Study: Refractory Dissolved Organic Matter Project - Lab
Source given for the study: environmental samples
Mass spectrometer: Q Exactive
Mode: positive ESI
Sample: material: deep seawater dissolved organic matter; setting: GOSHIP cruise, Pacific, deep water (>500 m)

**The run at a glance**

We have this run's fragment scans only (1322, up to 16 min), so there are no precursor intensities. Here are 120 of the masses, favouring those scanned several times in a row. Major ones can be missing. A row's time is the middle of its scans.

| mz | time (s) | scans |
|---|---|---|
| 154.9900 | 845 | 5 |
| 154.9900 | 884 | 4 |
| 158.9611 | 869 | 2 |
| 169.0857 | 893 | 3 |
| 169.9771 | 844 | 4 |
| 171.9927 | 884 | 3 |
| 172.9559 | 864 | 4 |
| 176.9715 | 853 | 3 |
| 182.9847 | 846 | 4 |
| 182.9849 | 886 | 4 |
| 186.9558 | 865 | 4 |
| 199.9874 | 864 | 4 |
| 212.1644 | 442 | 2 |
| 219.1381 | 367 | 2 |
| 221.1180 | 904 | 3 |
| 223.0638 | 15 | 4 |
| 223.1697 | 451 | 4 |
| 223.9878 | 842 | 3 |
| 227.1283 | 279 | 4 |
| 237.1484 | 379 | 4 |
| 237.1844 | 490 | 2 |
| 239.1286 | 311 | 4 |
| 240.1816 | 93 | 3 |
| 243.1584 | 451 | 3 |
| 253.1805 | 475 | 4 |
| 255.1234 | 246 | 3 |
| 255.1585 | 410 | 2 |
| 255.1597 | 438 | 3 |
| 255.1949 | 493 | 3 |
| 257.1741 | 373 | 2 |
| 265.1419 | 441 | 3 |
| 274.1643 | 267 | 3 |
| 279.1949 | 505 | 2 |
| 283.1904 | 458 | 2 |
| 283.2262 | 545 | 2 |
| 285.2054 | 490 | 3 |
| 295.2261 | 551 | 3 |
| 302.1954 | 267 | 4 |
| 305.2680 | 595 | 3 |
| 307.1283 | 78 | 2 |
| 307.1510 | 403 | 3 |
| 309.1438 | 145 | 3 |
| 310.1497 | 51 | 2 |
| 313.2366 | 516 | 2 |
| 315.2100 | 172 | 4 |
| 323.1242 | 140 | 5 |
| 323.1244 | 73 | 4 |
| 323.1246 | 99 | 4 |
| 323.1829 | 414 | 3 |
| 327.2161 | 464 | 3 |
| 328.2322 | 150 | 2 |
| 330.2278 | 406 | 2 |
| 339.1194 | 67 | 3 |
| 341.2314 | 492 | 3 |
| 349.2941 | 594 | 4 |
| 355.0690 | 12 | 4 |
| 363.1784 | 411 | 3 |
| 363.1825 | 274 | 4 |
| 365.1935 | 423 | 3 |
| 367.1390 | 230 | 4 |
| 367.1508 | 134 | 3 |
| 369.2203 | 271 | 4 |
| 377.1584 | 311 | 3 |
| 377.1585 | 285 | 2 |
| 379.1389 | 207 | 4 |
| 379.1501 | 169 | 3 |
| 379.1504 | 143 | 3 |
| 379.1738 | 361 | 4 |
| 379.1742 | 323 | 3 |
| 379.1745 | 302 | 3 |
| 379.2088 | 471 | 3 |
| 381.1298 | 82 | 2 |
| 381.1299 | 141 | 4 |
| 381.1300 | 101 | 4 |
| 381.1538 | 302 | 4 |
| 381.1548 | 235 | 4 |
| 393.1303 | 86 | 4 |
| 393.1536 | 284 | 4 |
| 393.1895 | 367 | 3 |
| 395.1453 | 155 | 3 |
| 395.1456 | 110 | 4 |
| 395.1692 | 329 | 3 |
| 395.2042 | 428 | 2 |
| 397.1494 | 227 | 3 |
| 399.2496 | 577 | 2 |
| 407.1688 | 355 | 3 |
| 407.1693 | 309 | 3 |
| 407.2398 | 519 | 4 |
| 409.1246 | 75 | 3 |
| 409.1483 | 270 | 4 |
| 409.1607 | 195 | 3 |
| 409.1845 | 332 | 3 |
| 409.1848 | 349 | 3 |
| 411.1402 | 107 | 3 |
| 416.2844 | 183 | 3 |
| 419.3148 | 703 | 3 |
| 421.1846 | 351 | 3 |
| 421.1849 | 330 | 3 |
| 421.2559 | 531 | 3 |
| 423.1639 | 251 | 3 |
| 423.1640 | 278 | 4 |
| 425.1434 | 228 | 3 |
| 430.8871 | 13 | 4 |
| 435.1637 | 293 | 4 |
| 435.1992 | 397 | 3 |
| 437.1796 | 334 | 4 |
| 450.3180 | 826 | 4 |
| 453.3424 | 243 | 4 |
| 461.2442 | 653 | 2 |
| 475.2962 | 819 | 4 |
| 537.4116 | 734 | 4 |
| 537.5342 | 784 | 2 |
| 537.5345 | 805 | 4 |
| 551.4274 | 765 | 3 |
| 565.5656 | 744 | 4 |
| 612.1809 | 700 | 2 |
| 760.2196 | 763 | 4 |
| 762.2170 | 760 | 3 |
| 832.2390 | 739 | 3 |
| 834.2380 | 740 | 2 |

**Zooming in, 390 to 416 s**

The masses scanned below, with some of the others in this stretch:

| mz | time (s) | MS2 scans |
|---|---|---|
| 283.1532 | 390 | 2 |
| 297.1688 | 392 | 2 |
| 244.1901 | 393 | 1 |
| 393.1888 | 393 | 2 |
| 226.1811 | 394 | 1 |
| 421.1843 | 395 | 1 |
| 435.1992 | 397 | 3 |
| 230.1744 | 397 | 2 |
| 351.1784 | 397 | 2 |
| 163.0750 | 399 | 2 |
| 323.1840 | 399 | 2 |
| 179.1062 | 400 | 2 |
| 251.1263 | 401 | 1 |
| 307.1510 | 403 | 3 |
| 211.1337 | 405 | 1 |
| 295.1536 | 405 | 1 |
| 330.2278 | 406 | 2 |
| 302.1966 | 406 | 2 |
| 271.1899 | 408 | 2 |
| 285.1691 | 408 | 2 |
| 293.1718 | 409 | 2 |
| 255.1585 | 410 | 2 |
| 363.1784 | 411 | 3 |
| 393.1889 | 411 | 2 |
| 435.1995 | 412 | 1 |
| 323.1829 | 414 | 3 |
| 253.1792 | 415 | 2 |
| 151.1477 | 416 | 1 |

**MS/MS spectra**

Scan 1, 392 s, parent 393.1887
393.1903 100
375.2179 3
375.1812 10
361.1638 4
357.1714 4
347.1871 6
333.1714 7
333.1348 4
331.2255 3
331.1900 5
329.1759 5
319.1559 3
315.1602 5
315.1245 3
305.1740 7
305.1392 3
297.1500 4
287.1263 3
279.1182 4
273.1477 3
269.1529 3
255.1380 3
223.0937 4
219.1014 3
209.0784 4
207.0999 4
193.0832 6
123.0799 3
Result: The ion is C21H29O7+. A better scan would help confirm this.

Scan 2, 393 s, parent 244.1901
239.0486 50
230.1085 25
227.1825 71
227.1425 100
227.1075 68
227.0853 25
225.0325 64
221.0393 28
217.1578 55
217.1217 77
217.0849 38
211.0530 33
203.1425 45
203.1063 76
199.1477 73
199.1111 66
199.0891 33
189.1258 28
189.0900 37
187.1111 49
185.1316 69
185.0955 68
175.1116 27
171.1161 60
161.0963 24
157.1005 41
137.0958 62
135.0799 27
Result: Tentative composition C13H26NO3+. Some main peaks are unassigned, so the spectrum may be mixed.

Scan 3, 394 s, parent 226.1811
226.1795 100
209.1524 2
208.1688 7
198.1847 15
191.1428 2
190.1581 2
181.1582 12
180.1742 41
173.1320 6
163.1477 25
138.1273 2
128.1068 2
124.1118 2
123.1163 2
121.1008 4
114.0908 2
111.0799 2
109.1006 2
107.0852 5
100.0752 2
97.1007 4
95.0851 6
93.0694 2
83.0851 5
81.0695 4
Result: Precursor loses CO to 198.1847, CH3NO to 181.1582, CH2O2 to 180.1742. Fragments with one fitting formula: 163.1477 C12H19+, 138.1273 C9H16N+, 124.1118 C8H14N+, 121.1008 C9H13+, 114.0908 C6H12NO+, 111.0799 C7H11O+, 107.0852 C8H11+, 100.0752 C5H10NO+, 97.1007 C7H13+, 95.0851 C7H11+, 83.0851 C6H11+, 81.0695 C6H9+.

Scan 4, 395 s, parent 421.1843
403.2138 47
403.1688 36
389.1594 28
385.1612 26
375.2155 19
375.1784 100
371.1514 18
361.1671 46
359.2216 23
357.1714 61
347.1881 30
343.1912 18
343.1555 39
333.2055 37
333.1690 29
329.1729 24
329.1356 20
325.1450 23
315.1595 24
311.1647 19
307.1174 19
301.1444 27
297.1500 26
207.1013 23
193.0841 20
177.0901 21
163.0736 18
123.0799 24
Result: Precursor loses CH2O2 to 375.1784. Fragments with one fitting formula: 123.0799 C8H11O+.

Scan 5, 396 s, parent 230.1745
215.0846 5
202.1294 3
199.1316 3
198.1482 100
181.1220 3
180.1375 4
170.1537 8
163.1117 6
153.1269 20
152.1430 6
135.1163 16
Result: Likely formula C12H23NO3 ([M+H]+, ion C12H24NO3+). Class: Fatty Acyls.
Annotated peaks:
  135.1163: C10H15+
  152.1430: C10H18N+ loss of C2H6O3
  153.1269: C10H17O+ loss of C2H7NO2
  163.1117: C11H15O+
  170.1537: C10H20NO+ loss of C2H4O2
  180.1375: C11H18NO+
  198.1482: C11H20NO2+ loss of CH4O

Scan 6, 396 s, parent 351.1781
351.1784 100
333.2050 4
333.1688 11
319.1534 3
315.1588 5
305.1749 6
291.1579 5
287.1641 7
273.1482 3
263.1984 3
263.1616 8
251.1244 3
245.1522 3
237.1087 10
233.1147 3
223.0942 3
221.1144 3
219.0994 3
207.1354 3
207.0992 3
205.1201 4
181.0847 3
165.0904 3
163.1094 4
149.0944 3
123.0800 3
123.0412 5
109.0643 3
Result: Tentative composition C19H27O6+. A better scan would help confirm this.

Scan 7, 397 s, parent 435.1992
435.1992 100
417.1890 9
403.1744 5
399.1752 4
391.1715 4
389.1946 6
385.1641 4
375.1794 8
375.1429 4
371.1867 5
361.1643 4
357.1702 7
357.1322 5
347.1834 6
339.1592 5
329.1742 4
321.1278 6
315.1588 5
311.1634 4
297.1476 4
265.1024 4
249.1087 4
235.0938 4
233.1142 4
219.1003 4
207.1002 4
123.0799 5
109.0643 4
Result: Likely formula C23H30O8 ([M+H]+, ion C23H31O8+). Class: Prenol lipids.
Annotated peaks:
  109.0643: C7H9O+
  123.0799: C8H11O+
  207.1002: C12H15O3+
  219.1003: C13H15O3+
  297.1476: C19H21O3+ loss of C4H10O5
  311.1634: C20H23O3+ loss of C3H8O5
  329.1742: C20H25O4+ loss of C3H6O4
  347.1834: C20H27O5+ loss of C3H4O3
  357.1322: C20H21O6+
  375.1429: C20H23O7+ loss of C3H8O
  375.1794: C21H27O6+ loss of C2H4O2
  385.1641: C22H25O6+
  389.1946: C22H29O6+ loss of CH2O2
  403.1744: C22H27O7+ loss of CH4O
  417.1890: C23H29O7+ loss of H2O
  435.1992: C23H31O8+ (precursor)

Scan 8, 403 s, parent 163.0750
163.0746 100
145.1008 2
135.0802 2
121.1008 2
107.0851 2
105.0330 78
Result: The ion is C10H11O2+.
Annotated peaks:
  105.0330: C7H5O+ loss of C3H6O
  163.0746: C10H11O2+ (precursor)

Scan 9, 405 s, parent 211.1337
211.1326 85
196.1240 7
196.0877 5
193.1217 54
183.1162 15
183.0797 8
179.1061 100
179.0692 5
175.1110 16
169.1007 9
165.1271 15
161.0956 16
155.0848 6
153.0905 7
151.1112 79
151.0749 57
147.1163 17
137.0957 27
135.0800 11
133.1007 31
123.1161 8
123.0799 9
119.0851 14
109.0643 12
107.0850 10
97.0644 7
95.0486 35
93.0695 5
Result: Precursor loses H2O to 193.1217, CH4O to 179.1061, CH2O2 to 165.1271, C2H4O2 to 151.1112. Fragments with one fitting formula: 169.1007 C13H13+, 165.1271 C11H17O+, 155.0848 C12H11+, 153.0905 C9H13O2+, 151.1112 C10H15O+, 151.0749 C9H11O2+, 147.1163 C11H15+, 137.0957 C9H13O+, 135.0800 C9H11O+, 133.1007 C10H13+, 123.1161 C9H15+, 123.0799 C8H11O+, 119.0851 C9H11+, 109.0643 C7H9O+, 107.0850 C8H11+, 97.0644 C6H9O+, 95.0486 C6H7O+, 93.0695 C7H9+.

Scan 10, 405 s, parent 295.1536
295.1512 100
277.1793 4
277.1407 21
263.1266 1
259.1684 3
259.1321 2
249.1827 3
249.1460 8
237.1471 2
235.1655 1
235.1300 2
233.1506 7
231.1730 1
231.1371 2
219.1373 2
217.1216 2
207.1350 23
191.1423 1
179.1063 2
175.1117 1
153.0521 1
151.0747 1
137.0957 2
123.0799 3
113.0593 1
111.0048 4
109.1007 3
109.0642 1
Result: Likely formula C16H22O5 ([M+H]+, ion C16H23O5+).

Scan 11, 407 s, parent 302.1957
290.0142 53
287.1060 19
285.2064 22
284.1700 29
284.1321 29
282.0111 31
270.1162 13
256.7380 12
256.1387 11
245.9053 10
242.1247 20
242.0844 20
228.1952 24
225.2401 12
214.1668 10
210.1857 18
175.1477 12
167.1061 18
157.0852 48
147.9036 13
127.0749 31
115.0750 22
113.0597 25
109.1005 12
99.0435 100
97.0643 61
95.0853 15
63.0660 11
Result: Tentative composition C15H28NO5+.
Annotated peaks:
  95.0853: C7H11+
  97.0643: C6H9O+
  99.0435: C5H7O2+
  109.1005: C8H13+ loss of C7H15NO5
  113.0597: C6H9O2+ loss of C9H19NO3
  115.0750: C6H11O2+ loss of C9H17NO3
  127.0749: C7H11O2+ loss of C8H17NO3
  157.0852: C8H13O3+ loss of C7H15NO2
  167.1061: C10H15O2+ loss of C5H13NO3
  175.1477: C13H19+
  228.1952: C13H26NO2+ loss of C2H2O3

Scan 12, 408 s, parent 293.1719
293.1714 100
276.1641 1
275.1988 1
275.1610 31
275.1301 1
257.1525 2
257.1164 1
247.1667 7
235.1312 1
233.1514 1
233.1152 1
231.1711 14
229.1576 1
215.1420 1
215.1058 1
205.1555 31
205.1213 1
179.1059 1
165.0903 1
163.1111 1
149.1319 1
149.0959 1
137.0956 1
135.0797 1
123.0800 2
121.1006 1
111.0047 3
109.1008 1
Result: Likely formula C15H26O4 ([M+Na]+, ion C15H26NaO4+).
Annotated peaks:
  111.0047: C3H4NaO3+ loss of C12H22O
  123.0800: C8H11O+ loss of C7H15NaO3
  137.0956: C9H13O+ loss of C6H13NaO3
  205.1555: C12H22NaO+ loss of C3H4O3
  231.1711: C14H24NaO+ loss of CH2O3
  247.1667: C14H24NaO2+ loss of CH2O2
  275.1610: C15H24NaO3+ loss of H2O
  293.1714: C15H26NaO4+ (precursor)

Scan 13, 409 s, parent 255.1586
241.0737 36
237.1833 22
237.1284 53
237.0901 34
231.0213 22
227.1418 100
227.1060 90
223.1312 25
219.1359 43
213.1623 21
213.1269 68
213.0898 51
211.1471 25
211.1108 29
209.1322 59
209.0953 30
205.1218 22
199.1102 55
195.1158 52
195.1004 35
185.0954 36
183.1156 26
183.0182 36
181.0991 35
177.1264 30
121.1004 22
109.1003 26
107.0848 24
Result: The ion is C14H23O4+. A better scan would help confirm this.

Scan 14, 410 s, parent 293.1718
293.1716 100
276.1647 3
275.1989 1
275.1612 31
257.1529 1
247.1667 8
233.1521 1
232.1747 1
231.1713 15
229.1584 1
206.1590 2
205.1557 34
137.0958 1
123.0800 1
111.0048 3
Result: Likely formula C15H26O4 ([M+Na]+, ion C15H26NaO4+).
Annotated peaks:
  111.0048: C3H4NaO3+ loss of C12H22O
  205.1557: C12H22NaO+ loss of C3H4O3
  231.1713: C14H24NaO+ loss of CH2O3
  247.1667: C14H24NaO2+ loss of CH2O2
  275.1612: C15H24NaO3+ loss of H2O
  293.1716: C15H26NaO4+ (precursor)

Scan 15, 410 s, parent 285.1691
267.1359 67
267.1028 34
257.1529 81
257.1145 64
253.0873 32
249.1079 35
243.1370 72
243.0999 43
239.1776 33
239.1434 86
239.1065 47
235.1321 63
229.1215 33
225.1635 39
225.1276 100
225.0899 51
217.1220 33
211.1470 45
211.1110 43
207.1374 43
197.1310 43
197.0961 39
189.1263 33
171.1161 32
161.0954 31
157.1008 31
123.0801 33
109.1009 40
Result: Reads as calcium adduct ion (CaC10H28N3O2Na+).

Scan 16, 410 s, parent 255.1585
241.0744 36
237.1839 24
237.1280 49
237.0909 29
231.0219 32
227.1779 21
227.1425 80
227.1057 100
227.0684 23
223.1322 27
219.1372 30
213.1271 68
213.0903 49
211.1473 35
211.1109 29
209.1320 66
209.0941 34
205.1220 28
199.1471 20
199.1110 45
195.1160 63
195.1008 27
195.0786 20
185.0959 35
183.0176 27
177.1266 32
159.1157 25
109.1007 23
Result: The ion is C14H23O4+. A better scan would help confirm this.

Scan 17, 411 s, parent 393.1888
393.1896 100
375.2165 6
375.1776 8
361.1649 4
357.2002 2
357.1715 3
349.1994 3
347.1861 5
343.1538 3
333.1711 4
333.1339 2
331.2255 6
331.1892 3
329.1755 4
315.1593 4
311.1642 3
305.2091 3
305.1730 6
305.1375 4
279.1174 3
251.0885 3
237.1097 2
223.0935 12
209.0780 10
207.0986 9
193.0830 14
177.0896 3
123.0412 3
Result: The ion is C21H29O7+. A better scan would help confirm this.

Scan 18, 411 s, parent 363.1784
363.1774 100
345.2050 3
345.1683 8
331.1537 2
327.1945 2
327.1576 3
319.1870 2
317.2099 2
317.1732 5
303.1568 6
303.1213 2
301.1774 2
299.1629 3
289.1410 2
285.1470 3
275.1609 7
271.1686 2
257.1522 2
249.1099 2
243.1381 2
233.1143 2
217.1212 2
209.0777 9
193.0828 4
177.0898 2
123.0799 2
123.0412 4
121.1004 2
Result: Likely formula C20H26O6 ([M+H]+, ion C20H27O6+). A better scan would help confirm this.
Annotated peaks:
  121.1004: C9H13+
  123.0799: C8H11O+
  177.0898: C11H13O2+ loss of C9H14O4
  217.1212: C14H17O2+ loss of C6H10O4
  257.1522: C17H21O2+ loss of C3H6O4
  271.1686: C18H23O2+ loss of C2H4O4
  285.1470: C18H21O3+ loss of C2H6O3
  299.1629: C19H23O3+ loss of CH2O2 + H2O
  303.1213: C17H19O5+ loss of C3H8O
  303.1568: C18H23O4+ loss of C2H4O2
  317.1732: C19H25O4+ loss of CH2O2
  327.1576: C20H23O4+ loss of 2 H2O
  331.1537: C19H23O5+ loss of CH4O
  345.1683: C20H25O5+ loss of H2O
  363.1774: C20H27O6+ (precursor)

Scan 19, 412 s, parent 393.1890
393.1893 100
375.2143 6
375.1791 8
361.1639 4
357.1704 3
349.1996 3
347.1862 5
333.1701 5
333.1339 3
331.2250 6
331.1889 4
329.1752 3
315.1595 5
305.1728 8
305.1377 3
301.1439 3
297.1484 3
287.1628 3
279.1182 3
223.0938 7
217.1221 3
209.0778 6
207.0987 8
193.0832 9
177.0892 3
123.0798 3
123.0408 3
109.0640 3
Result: The ion is C21H29O7+. A better scan would help confirm this.

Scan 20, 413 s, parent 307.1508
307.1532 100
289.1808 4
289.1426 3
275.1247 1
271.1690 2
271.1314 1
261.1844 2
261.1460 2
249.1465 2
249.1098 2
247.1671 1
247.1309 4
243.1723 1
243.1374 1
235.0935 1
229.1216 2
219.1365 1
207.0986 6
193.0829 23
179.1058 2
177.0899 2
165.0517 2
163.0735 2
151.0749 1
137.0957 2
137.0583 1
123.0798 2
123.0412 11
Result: Precursor loses CH2O2 to 261.1460. Fragments with one fitting formula: 151.0749 C9H11O2+, 137.0957 C9H13O+, 123.0798 C8H11O+.

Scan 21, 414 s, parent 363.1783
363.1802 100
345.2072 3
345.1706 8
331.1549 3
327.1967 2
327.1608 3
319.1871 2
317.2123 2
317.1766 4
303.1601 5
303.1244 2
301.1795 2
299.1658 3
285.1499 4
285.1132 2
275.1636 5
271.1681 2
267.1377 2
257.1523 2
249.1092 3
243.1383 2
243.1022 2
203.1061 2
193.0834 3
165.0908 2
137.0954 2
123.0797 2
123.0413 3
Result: Tentative composition C20H27O6+. A better scan would help confirm this.

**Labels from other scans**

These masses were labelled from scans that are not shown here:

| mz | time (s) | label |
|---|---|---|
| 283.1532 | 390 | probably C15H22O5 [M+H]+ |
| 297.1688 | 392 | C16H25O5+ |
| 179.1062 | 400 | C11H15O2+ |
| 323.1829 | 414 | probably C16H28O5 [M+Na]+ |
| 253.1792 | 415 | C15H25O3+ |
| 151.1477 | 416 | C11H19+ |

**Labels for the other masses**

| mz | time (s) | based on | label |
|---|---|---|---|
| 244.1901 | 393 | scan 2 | tentatively C13H26NO3+ (the spectrum may be mixed) |
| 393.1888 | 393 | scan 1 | probably C21H29O7+ |
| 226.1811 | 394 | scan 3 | unassigned |
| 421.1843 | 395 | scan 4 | unassigned |
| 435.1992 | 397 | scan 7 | probably C23H30O8 [M+H]+ |
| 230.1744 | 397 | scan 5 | probably C12H23NO3 [M+H]+ |
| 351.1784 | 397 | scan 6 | tentatively C19H27O6+ |
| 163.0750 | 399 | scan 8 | C10H11O2+ |
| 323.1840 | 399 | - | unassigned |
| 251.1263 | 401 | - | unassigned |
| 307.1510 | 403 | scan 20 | unassigned |
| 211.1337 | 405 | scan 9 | unassigned |
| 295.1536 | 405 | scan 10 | probably C16H22O5 [M+H]+ |
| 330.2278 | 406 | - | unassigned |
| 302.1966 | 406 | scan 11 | tentatively C15H28NO5+ |
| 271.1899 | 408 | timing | probably [M+H]+ of the molecule that gives 293.1718 (C15H26O4) |
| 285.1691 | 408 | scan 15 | probably a calcium adduct ion |
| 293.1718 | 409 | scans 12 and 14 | probably C15H26O4 [M+Na]+ |
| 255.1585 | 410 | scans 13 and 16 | probably C14H23O4+ |
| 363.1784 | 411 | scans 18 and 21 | probably C20H26O6 [M+H]+ |
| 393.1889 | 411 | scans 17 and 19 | probably C21H29O7+ |
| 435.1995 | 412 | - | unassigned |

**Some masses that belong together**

- At 409 s, 2 masses probably come from one molecule, C15H26O4: 293.1718 [M+Na]+ and 271.1899 [M+H]+.